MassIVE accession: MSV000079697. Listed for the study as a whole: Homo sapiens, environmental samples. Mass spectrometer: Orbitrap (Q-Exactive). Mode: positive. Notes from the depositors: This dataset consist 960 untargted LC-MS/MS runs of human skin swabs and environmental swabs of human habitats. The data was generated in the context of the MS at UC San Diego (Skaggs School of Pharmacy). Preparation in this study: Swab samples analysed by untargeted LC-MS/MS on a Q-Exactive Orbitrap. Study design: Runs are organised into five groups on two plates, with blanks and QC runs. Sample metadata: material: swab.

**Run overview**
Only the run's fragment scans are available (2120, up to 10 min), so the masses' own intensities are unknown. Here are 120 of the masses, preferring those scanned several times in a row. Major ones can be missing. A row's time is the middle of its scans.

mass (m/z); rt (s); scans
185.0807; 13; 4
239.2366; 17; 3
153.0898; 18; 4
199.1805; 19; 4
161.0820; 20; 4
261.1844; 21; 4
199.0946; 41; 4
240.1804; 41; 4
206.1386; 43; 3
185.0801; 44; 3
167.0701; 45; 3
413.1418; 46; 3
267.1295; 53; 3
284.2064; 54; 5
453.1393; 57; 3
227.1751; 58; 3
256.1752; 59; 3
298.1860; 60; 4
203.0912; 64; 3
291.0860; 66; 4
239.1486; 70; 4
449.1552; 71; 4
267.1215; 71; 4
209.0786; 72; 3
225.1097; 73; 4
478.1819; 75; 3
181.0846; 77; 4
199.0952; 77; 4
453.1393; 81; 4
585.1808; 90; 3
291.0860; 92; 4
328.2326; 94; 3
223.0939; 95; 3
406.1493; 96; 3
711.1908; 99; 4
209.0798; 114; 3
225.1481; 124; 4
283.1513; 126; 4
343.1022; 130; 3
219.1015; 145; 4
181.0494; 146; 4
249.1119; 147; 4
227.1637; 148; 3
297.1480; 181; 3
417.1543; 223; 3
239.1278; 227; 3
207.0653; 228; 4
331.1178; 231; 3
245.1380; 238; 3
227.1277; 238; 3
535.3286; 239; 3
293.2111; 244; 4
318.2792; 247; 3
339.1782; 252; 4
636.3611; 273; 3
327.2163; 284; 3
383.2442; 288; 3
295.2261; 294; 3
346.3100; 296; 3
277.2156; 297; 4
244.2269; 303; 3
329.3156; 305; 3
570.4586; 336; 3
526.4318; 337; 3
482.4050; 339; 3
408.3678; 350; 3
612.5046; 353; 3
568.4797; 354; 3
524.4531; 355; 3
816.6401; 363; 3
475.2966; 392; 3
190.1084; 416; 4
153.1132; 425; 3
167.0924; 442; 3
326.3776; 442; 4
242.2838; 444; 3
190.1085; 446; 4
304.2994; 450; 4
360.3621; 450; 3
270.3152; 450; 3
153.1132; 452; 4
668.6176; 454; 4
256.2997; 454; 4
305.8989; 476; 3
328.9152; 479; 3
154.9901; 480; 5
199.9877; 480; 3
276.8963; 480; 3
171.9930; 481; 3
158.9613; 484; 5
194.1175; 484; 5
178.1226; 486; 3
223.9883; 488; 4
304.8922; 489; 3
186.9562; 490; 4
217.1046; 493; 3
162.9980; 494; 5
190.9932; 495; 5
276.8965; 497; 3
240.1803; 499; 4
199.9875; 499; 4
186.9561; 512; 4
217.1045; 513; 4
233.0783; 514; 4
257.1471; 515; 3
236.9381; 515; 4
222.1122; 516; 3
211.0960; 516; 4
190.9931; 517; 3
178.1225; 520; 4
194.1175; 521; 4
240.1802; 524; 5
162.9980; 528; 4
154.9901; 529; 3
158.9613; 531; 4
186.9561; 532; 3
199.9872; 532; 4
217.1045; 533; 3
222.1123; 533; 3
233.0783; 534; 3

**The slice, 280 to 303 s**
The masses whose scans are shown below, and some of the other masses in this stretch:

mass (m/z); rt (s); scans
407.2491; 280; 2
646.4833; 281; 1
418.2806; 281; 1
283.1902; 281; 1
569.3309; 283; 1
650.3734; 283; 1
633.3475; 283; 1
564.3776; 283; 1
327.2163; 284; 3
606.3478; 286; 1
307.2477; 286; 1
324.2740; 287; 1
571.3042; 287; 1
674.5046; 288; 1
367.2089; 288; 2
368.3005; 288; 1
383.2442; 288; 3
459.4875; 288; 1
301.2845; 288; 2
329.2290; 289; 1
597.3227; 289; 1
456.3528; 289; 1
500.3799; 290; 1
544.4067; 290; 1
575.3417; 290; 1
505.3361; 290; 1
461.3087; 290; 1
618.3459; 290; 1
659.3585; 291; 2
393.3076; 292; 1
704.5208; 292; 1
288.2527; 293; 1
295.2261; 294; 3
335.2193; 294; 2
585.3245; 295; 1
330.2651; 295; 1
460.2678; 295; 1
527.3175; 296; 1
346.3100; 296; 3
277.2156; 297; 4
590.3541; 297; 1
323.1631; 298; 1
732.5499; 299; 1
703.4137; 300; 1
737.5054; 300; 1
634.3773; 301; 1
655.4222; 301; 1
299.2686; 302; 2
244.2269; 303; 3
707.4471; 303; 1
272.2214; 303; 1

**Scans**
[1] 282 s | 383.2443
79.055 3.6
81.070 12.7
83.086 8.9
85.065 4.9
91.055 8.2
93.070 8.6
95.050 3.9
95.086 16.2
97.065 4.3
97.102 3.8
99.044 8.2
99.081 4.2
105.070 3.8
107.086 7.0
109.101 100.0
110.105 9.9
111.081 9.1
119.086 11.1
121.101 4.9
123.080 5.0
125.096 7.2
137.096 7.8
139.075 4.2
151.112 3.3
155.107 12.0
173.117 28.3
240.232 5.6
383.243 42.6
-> Tentative composition C21H35O6+.
Peaks: 81.070 C6H9+ | 83.086 C6H11+ | 85.065 C5H9O+ | 91.055 C7H7+ | 93.070 C7H9+ | 95.086 C7H11+ | 97.065 C6H9O+ | 99.044 C5H7O2+ | 99.081 C6H11O+ | 107.086 C8H11+ | 109.101 C8H13+ | 111.081 C7H11O+ | 119.086 C9H11+ | 121.101 C9H13+ | 123.080 C8H11O+ | 125.096 C8H13O+ | 137.096 C9H13O+ | 139.075 C8H11O2+ | 155.107 C9H15O2+ | 173.117 C9H17O3+ | 383.243 precursor

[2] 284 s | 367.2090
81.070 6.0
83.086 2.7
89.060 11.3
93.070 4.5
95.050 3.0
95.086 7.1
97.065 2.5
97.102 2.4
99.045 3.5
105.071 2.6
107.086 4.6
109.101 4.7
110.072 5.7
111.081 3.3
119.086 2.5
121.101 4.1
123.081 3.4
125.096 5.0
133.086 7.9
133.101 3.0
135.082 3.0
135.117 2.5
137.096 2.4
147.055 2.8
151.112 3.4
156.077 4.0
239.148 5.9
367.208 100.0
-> Likely formula C18H32O6 ([M+Na]+, ion C18H32NaO6+). This scan alone may not settle the call.
Peaks: 81.070 C6H9+ | 83.086 C6H11+ | 89.060 C4H9O2+ | 93.070 C7H9+ | 95.050 C6H7O+ | 95.086 C7H11+ | 97.065 C6H9O+ | 97.102 C7H13+ | 99.045 C5H7O2+ | 107.086 C8H11+ | 109.101 C8H13+ | 111.081 C7H11O+ | 119.086 C9H11+ | 121.101 C9H13+ | 123.081 C8H11O+ | 125.096 C8H13O+ | 135.117 C10H15+ | 137.096 C9H13O+ | 151.112 C10H15O+ | 367.208 precursor

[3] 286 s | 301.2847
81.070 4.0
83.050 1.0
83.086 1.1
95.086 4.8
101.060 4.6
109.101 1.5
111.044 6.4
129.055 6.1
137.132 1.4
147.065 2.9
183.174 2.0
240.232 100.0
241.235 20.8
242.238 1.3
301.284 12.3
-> Likely lauramidopropyl dimethylamine oxide, CCCCCCCCCCCC(=O)NCCC[N+](C)(C)[O-] or a close isomer (C17H36N2O2, [M+H]+). Class: Fatty Acyls.
Peaks: 81.070 C6H9+ | 95.086 C7H11+ | 101.060 C5H9O2+ | 111.044 C6H7O2+ | 240.232 C15H30NO+ loss of C2H7NO | 301.284 precursor

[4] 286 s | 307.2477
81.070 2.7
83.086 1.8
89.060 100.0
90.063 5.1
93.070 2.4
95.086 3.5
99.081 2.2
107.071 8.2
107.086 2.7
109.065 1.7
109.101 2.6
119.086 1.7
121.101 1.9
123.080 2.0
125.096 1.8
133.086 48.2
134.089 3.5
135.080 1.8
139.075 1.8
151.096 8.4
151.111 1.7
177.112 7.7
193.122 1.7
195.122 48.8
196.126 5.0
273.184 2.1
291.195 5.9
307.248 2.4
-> Likely formula C16H34O5 ([M+H]+, ion C16H35O5+).
Peaks: 89.060 C4H9O2+ | 107.071 C4H11O3+ | 151.096 C6H15O4+ loss of C10H20O | 177.112 C8H17O4+ loss of C8H18O | 195.122 C8H19O5+ loss of C8H16 | 307.248 precursor
Candidates for C16H34O5 [M+H]+, with the chance of each: 34% CCCCCCCCOCCOCCOCCOCCO | 66% not listed

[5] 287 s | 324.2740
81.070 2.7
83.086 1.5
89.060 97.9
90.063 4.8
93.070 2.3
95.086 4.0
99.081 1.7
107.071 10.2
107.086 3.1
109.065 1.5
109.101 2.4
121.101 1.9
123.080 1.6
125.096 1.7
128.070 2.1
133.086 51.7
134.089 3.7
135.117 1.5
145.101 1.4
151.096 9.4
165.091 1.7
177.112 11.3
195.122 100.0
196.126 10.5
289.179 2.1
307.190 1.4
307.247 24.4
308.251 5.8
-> Comes out with scan 4, and the two masses fit one molecule, C16H34O5, as [M+H]+ there and [M+NH4]+ here. Tentatively CCCCCCCCOCCOCCOCCOCCO (C16H34O5, [M+NH4]+). Class: Organooxygen compounds.
Peaks: 89.060 C4H9O2+ | 107.071 C4H11O3+ | 151.096 C6H15O4+ loss of C10H23NO | 177.112 C8H17O4+ | 195.122 C8H19O5+ loss of C8H19N | 307.247 C16H35O5+ loss of NH3
Candidates for C16H34O5 [M+NH4]+, with the chance of each: 63% CCCCCCCCOCCOCCOCCOCCO | 37% not listed

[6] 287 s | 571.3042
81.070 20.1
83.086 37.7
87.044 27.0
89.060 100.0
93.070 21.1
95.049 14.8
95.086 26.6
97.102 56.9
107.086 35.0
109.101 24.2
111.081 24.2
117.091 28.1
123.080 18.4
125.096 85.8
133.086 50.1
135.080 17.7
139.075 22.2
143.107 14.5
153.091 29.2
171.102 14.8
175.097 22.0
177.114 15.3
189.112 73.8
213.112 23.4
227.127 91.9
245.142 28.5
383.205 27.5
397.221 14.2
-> By mass alone: 171.102 C9H15O3+, 143.107 C8H15O2+, 135.080 C9H11O+, 125.096 C8H13O+, 123.080 C8H11O+, 117.091 C6H13O2+, 111.081 C7H11O+, 109.101 C8H13+, 107.086 C8H11+, 97.102 C7H13+, 95.086 C7H11+, 95.049 C6H7O+, 93.070 C7H9+, 89.060 C4H9O2+, 87.044 C4H7O2+, 83.086 C6H11+, 81.070 C6H9+. Possible markers: 89.060 (polyethylene glycol unit). Tentative formulas, best first: C28H47N2O8S+ 0.12.

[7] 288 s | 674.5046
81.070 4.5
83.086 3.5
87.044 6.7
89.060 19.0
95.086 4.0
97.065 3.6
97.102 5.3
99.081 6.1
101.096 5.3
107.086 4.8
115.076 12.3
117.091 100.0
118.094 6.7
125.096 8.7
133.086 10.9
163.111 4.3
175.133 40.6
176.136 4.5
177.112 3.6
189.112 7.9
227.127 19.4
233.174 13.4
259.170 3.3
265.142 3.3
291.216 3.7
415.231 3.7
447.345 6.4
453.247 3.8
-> Tentatively PPG (11), CC(O)COC(C)COC(C)COC(C)COC(C)COC(C)COC(C)COC(C)COC(C)COC(C)COC(C)CO (C33H68O12, [M+NH4]+).
Peaks: 81.070 C6H9+ | 87.044 C4H7O2+ | 89.060 C4H9O2+ | 95.086 C7H11+ | 97.102 C7H13+ | 99.081 C6H11O+ | 101.096 C6H13O+ | 107.086 C8H11+ | 115.076 C6H11O2+ | 117.091 C6H13O2+ | 125.096 C8H13O+ | 163.111 C11H15O+ | 175.133 C9H19O3+ | 189.112 C9H17O4+ | 227.127 C12H19O4+ | 233.174 C12H25O4+
Candidates for C33H68O12 [M+NH4]+, with the chance of each: 51% PPG (11), CC(O)COC(C)COC(C)COC(C)COC(C)COC(C)COC(C)COC(C)COC(C)COC(C)COC(C)CO | 49% not listed

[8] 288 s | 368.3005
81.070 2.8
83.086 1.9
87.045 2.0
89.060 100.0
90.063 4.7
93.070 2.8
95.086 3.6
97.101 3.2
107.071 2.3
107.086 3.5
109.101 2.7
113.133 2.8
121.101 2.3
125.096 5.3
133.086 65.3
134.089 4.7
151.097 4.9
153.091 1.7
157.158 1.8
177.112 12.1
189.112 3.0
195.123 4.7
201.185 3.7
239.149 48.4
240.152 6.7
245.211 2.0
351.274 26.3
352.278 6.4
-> [M+NH4]+ of C18H38O6; a weak lead is 3,6,9,12,15-Pentaoxatricosan-1-ol, CCCCCCCCOCCOCCOCCOCCOCCO or something close to it. Class: Organooxygen compounds.
Peaks: 89.060 C4H9O2+ | 125.096 C8H13O+ | 151.097 C6H15O4+ | 177.112 C8H17O4+ | 195.123 C8H19O5+ loss of C10H23NO | 239.149 C10H23O6+ loss of C8H19N | 351.274 C18H39O6+ loss of NH3
Candidates for C18H38O6 [M+NH4]+, with the chance of each: 36% 3,6,9,12,15-Pentaoxatricosan-1-ol, CCCCCCCCOCCOCCOCCOCCOCCO | 64% not listed

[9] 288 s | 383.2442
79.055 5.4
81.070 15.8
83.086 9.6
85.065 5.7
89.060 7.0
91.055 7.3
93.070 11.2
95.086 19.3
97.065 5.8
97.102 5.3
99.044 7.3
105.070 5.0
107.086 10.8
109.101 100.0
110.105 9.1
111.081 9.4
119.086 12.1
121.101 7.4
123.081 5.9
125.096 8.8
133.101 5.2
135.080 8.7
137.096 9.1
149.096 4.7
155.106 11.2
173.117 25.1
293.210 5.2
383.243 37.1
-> Tentative composition C21H35O6+.
Peaks: 79.055 C6H7+ | 81.070 C6H9+ | 83.086 C6H11+ | 85.065 C5H9O+ | 91.055 C7H7+ | 93.070 C7H9+ | 95.086 C7H11+ | 97.065 C6H9O+ | 97.102 C7H13+ | 99.044 C5H7O2+ | 105.070 C8H9+ | 107.086 C8H11+ | 109.101 C8H13+ | 111.081 C7H11O+ | 119.086 C9H11+ | 121.101 C9H13+ | 123.081 C8H11O+ | 125.096 C8H13O+ | 135.080 C9H11O+ | 137.096 C9H13O+ | 149.096 C10H13O+ | 155.106 C9H15O2+ | 173.117 C9H17O3+ | 383.243 precursor

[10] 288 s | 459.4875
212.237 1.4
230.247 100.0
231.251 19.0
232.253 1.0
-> Tentative composition C28H63N2O2+.
Peaks: 230.247 C14H32NO+

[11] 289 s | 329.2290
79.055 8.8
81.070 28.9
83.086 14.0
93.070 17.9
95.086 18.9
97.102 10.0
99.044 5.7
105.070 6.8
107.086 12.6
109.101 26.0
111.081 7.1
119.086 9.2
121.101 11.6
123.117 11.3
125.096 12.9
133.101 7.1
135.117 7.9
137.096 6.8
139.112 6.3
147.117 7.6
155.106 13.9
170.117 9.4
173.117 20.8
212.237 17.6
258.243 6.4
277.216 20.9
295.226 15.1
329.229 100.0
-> Appears at about the same time as scan 5, and together they fit one molecule, C16H34O5, as [M+NH4]+ there and [M+Na]+ here. That would make the ion C16H34NaO5+.
Peaks: 79.055 C6H7+ | 81.070 C6H9+ | 83.086 C6H11+ | 93.070 C7H9+ | 95.086 C7H11+ | 97.102 C7H13+ | 99.044 C5H7O2+ | 105.070 C8H9+ | 107.086 C8H11+ | 109.101 C8H13+ | 111.081 C7H11O+ | 119.086 C9H11+ | 121.101 C9H13+ | 123.117 C9H15+ | 125.096 C8H13O+ | 135.117 C10H15+ | 137.096 C9H13O+ | 139.112 C9H15O+ | 147.117 C11H15+ | 155.106 C9H15O2+ | 173.117 C9H17O3+ | 329.229 precursor

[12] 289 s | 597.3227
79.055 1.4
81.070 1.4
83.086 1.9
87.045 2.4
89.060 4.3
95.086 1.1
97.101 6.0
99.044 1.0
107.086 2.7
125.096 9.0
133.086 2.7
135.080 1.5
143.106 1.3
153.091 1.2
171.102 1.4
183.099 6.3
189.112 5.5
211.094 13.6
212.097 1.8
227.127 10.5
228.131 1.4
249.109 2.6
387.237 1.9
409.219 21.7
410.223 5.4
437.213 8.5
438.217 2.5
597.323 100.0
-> Tentative composition C29H50NaO11+.
Peaks: 79.055 C6H7+ | 81.070 C6H9+ | 83.086 C6H11+ | 87.045 C4H7O2+ | 89.060 C4H9O2+ | 95.086 C7H11+ | 97.101 C7H13+ | 99.044 C5H7O2+ | 107.086 C8H11+ | 125.096 C8H13O+ | 135.080 C9H11O+ | 143.106 C8H15O2+ | 153.091 C9H13O2+ | 171.102 C9H15O3+ | 183.099 C8H16NaO3+ | 189.112 C9H17O4+ | 211.094 C9H16NaO4+ | 227.127 C12H19O4+ | 249.109 C12H18NaO4+ | 409.219 C20H34NaO7+ loss of C9H16O4 | 437.213 C21H34NaO8+ loss of C8H16O3 | 597.323 precursor

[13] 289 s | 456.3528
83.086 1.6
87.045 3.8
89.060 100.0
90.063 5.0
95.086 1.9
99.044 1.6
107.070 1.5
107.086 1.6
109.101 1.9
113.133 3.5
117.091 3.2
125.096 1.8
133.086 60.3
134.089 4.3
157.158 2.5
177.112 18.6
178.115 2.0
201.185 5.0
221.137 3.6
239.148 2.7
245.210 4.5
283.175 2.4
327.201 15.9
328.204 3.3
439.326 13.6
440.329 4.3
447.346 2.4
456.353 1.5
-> Tentatively CCCCCCCCOCCOCCOCCOCCOCCOCCOCCO (C22H46O8, [M+NH4]+). Class: Organooxygen compounds.
Peaks: 89.060 C4H9O2+ | 177.112 C8H17O4+ | 201.185 C12H25O2+ | 245.210 C14H29O3+ | 327.201 C14H31O8+ loss of C8H19N | 439.326 C22H47O8+ loss of NH3 | 456.353 precursor
Candidates for C22H46O8 [M+NH4]+, with the chance of each: 50% CCCCCCCCOCCOCCOCCOCCOCCOCCOCCO | 7% CCCCC(CC)COCCOCCOCCOCCOCCOCCOCCO | 43% not listed

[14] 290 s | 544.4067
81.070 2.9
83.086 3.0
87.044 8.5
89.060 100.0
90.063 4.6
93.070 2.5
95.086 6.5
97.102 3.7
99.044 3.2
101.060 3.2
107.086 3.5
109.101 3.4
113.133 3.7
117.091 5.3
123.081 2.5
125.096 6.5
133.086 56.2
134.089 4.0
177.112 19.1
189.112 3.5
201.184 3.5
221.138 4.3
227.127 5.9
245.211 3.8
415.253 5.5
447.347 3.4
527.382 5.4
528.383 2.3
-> Tentatively CCCCCCCCOCCOCCOCCOCCOCCOCCOCCOCCOCCO (C26H54O10, [M+NH4]+). Class: Organooxygen compounds. This scan alone may not settle the call.
Peaks: 87.044 C4H7O2+ | 89.060 C4H9O2+ | 95.086 C7H11+ | 117.091 C6H13O2+ | 125.096 C8H13O+ | 177.112 C8H17O4+ | 221.138 C10H21O5+ | 227.127 C12H19O4+ | 415.253 C18H39O10+ loss of C8H19N
Candidates for C26H54O10 [M+NH4]+, with the chance of each: 53% CCCCCCCCOCCOCCOCCOCCOCCOCCOCCOCCOCCO | 3% CCCCC(CC)COCCOCCOCCOCCOCCOCCOCCOCCOCCO | 44% not listed

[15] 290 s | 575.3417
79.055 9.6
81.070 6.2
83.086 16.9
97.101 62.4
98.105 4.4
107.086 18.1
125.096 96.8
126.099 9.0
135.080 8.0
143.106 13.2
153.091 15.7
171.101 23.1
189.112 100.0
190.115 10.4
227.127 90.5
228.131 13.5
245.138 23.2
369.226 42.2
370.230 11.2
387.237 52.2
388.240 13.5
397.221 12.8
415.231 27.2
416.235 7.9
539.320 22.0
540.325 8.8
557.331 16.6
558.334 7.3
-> Tentative composition C29H51O11+.
Peaks: 79.055 C6H7+ | 81.070 C6H9+ | 83.086 C6H11+ | 97.101 C7H13+ | 107.086 C8H11+ | 125.096 C8H13O+ | 135.080 C9H11O+ | 143.106 C8H15O2+ | 153.091 C9H13O2+ | 171.101 C9H15O3+ | 189.112 C9H17O4+ | 227.127 C12H19O4+ | 245.138 C12H21O5+ | 369.226 C20H33O6+ | 387.237 C20H35O7+ loss of C9H16O4 | 397.221 C21H33O7+ loss of C8H18O4 | 415.231 C21H35O8+ loss of C8H16O3 | 539.320 C29H47O9+ loss of 2 H2O | 557.331 C29H49O10+ loss of H2O

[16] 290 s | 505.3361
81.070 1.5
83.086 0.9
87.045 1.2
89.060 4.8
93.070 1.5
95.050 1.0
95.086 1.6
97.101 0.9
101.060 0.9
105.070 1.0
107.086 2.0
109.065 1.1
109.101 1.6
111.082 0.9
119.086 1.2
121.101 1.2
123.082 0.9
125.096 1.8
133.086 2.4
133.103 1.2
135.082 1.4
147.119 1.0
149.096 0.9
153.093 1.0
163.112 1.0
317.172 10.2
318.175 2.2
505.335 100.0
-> Likely formula C24H50O9 ([M+Na]+, ion C24H50NaO9+). Another ion of the same compound would help confirm this.
Peaks: 81.070 C6H9+ | 83.086 C6H11+ | 87.045 C4H7O2+ | 89.060 C4H9O2+ | 93.070 C7H9+ | 95.050 C6H7O+ | 95.086 C7H11+ | 97.101 C7H13+ | 101.060 C5H9O2+ | 105.070 C8H9+ | 107.086 C8H11+ | 109.065 C7H9O+ | 109.101 C8H13+ | 119.086 C9H11+ | 121.101 C9H13+ | 125.096 C8H13O+ | 149.096 C10H13O+ | 163.112 C11H15O+ | 505.335 precursor

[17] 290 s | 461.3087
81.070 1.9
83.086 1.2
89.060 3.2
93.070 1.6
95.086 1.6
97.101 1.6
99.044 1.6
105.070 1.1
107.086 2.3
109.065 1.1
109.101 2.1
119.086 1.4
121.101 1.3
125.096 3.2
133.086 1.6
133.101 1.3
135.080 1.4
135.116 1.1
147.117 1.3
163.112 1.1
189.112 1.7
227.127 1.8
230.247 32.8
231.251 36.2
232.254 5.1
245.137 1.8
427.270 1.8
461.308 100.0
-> Appears at about the same time as scan 13, and the two masses fit one molecule, C22H46O8, as [M+NH4]+ there and [M+Na]+ here. Going by this scan only: By mass alone: 125.096 C8H13O+, 109.101 C8H13+, 107.086 C8H11+, 89.060 C4H9O2+, 81.070 C6H9+.

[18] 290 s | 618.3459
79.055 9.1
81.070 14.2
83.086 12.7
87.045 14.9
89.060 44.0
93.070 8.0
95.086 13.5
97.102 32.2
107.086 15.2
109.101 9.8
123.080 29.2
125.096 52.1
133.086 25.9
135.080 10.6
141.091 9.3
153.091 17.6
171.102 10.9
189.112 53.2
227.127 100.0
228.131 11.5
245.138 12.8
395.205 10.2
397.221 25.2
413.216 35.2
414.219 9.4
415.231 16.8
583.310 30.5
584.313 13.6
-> Mass differences fit H2O + NH3 to 583.310. By mass alone: 171.102 C9H15O3+, 141.091 C8H13O2+, 135.080 C9H11O+, 125.096 C8H13O+, 123.080 C8H11O+, 109.101 C8H13+, 107.086 C8H11+, 97.102 C7H13+, 95.086 C7H11+, 93.070 C7H9+, 89.060 C4H9O2+, 87.045 C4H7O2+, 83.086 C6H11+, 81.070 C6H9+, 79.055 C6H7+. Possible markers: 89.060 (polyethylene glycol unit). Tentative formulas, best first: C30H52NO12+ 0.18.

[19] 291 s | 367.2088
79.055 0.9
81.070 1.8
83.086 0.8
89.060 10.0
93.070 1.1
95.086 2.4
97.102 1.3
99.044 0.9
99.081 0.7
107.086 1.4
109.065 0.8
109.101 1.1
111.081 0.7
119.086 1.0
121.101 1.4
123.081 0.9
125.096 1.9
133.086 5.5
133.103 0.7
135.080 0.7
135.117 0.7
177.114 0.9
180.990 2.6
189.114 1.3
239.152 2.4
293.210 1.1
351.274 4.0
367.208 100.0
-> Likely formula C18H32O6 ([M+Na]+, ion C18H32NaO6+). This scan alone may not settle the call.
Peaks: 79.055 C6H7+ | 81.070 C6H9+ | 83.086 C6H11+ | 89.060 C4H9O2+ | 93.070 C7H9+ | 95.086 C7H11+ | 97.102 C7H13+ | 99.044 C5H7O2+ | 99.081 C6H11O+ | 107.086 C8H11+ | 109.065 C7H9O+ | 109.101 C8H13+ | 111.081 C7H11O+ | 119.086 C9H11+ | 121.101 C9H13+ | 123.081 C8H11O+ | 125.096 C8H13O+ | 135.080 C9H11O+ | 135.117 C10H15+ | 367.208 precursor

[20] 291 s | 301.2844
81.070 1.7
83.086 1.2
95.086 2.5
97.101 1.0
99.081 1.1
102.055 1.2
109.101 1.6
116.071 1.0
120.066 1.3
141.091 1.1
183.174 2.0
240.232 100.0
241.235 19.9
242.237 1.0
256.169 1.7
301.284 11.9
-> Likely lauramidopropyl dimethylamine oxide, CCCCCCCCCCCC(=O)NCCC[N+](C)(C)[O-] or a close isomer (C17H36N2O2, [M+H]+).
Peaks: 240.232 C15H30NO+ loss of C2H7NO | 301.284 precursor

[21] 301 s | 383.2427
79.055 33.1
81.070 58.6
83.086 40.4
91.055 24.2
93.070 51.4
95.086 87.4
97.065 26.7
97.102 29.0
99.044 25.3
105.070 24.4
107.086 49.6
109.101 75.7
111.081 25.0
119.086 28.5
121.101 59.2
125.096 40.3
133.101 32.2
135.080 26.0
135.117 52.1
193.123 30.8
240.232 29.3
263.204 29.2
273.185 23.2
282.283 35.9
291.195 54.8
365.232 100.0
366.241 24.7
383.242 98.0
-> Tentative composition C21H35O6+. Another ion of the same compound would help confirm this.
Peaks: 79.055 C6H7+ | 81.070 C6H9+ | 83.086 C6H11+ | 91.055 C7H7+ | 93.070 C7H9+ | 95.086 C7H11+ | 97.065 C6H9O+ | 97.102 C7H13+ | 99.044 C5H7O2+ | 105.070 C8H9+ | 107.086 C8H11+ | 109.101 C8H13+ | 111.081 C7H11O+ | 119.086 C9H11+ | 121.101 C9H13+ | 125.096 C8H13O+ | 135.080 C9H11O+ | 135.117 C10H15+ | 193.123 C12H17O2+ loss of C9H18O4 | 273.185 C18H25O2+ | 291.195 C18H27O3+ loss of C3H8O3 | 365.232 C21H33O5+ loss of H2O | 366.241 C21H34O5+• | 383.242 precursor

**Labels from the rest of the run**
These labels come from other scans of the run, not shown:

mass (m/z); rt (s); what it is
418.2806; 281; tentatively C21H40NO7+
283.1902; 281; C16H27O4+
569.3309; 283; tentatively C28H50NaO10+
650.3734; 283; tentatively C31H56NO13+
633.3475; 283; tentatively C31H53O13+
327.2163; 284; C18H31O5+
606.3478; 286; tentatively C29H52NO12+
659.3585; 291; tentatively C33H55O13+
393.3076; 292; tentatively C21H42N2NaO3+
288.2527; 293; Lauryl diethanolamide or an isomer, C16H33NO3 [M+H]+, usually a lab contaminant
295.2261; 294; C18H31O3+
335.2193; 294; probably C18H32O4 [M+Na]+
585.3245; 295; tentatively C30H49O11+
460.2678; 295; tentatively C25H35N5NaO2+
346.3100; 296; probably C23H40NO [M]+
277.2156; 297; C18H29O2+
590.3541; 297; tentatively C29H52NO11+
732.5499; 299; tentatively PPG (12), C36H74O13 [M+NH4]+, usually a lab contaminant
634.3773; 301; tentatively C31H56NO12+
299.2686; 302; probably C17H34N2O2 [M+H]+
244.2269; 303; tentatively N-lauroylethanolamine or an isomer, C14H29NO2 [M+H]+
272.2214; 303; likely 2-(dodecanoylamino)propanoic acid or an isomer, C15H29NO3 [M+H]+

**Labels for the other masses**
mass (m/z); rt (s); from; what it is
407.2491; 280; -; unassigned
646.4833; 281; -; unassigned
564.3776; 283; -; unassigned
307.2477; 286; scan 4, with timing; probably [M+H]+ of the molecule that gives 324.2740 (tentatively CCCCCCCCOCCOCCOCCOCCO), usually a lab contaminant
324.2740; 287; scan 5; tentatively CCCCCCCCOCCOCCOCCOCCO, C16H34O5 [M+NH4]+, usually a lab contaminant
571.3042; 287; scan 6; unassigned
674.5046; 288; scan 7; tentatively PPG (11), C33H68O12 [M+NH4]+, usually a lab contaminant
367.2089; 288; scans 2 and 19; probably C18H32O6 [M+Na]+
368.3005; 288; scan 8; tentatively 3,6,9,12,15-Pentaoxatricosan-1-ol or an isomer, C18H38O6 [M+NH4]+, usually a lab contaminant
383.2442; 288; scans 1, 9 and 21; tentatively C21H35O6+
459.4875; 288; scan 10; tentatively C28H63N2O2+
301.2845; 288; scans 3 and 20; likely lauramidopropyl dimethylamine oxide or an isomer, C17H36N2O2 [M+H]+, usually a lab contaminant
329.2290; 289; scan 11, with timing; probably [M+Na]+ of the molecule that gives 324.2740 (tentatively CCCCCCCCOCCOCCOCCOCCO), usually a lab contaminant
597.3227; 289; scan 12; tentatively C29H50NaO11+
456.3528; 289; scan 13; tentatively CCCCCCCCOCCOCCOCCOCCOCCOCCOCCO, C22H46O8 [M+NH4]+, usually a lab contaminant
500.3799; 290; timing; probably [M+NH4]+ of the molecule that gives 505.3361 (C24H50O9)
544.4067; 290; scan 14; tentatively CCCCCCCCOCCOCCOCCOCCOCCOCCOCCOCCOCCO, C26H54O10 [M+NH4]+, usually a lab contaminant
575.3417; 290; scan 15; tentatively C29H51O11+
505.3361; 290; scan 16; probably C24H50O9 [M+Na]+
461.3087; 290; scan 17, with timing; probably [M+Na]+ of the molecule that gives 456.3528 (tentatively CCCCCCCCOCCOCCOCCOCCOCCOCCOCCO), usually a lab contaminant
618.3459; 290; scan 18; unassigned
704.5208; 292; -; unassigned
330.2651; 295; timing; probably [M+NH4]+ of the molecule that gives 335.2193 (C18H32O4)
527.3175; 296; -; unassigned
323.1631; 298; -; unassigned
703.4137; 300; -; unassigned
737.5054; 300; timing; probably [M+Na]+ of the molecule that gives 732.5499 (tentatively PPG (12)), usually a lab contaminant
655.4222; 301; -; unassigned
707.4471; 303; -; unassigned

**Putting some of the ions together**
- At 287 s, 3 masses probably come from one molecule, tentatively CCCCCCCCOCCOCCOCCOCCO (C16H34O5), usually a lab contaminant: 324.2740 [M+NH4]+, 307.2477 [M+H]+ and 329.2290 [M+Na]+.
- At 289 s, 2 masses probably come from one molecule, tentatively CCCCCCCCOCCOCCOCCOCCOCCOCCOCCO (C22H46O8), usually a lab contaminant: 456.3528 [M+NH4]+ and 461.3087 [M+Na]+.
- At 290 s, 2 masses probably come from one molecule, C24H50O9: 505.3361 [M+Na]+ and 500.3799 [M+NH4]+.
- At 294 s, 2 masses probably come from one molecule, C18H32O4: 335.2193 [M+Na]+ and 330.2651 [M+NH4]+.
- At 299 s, 2 masses probably come from one molecule, tentatively PPG (12) (C36H74O13), usually a lab contaminant: 732.5499 [M+NH4]+ and 737.5054 [M+Na]+.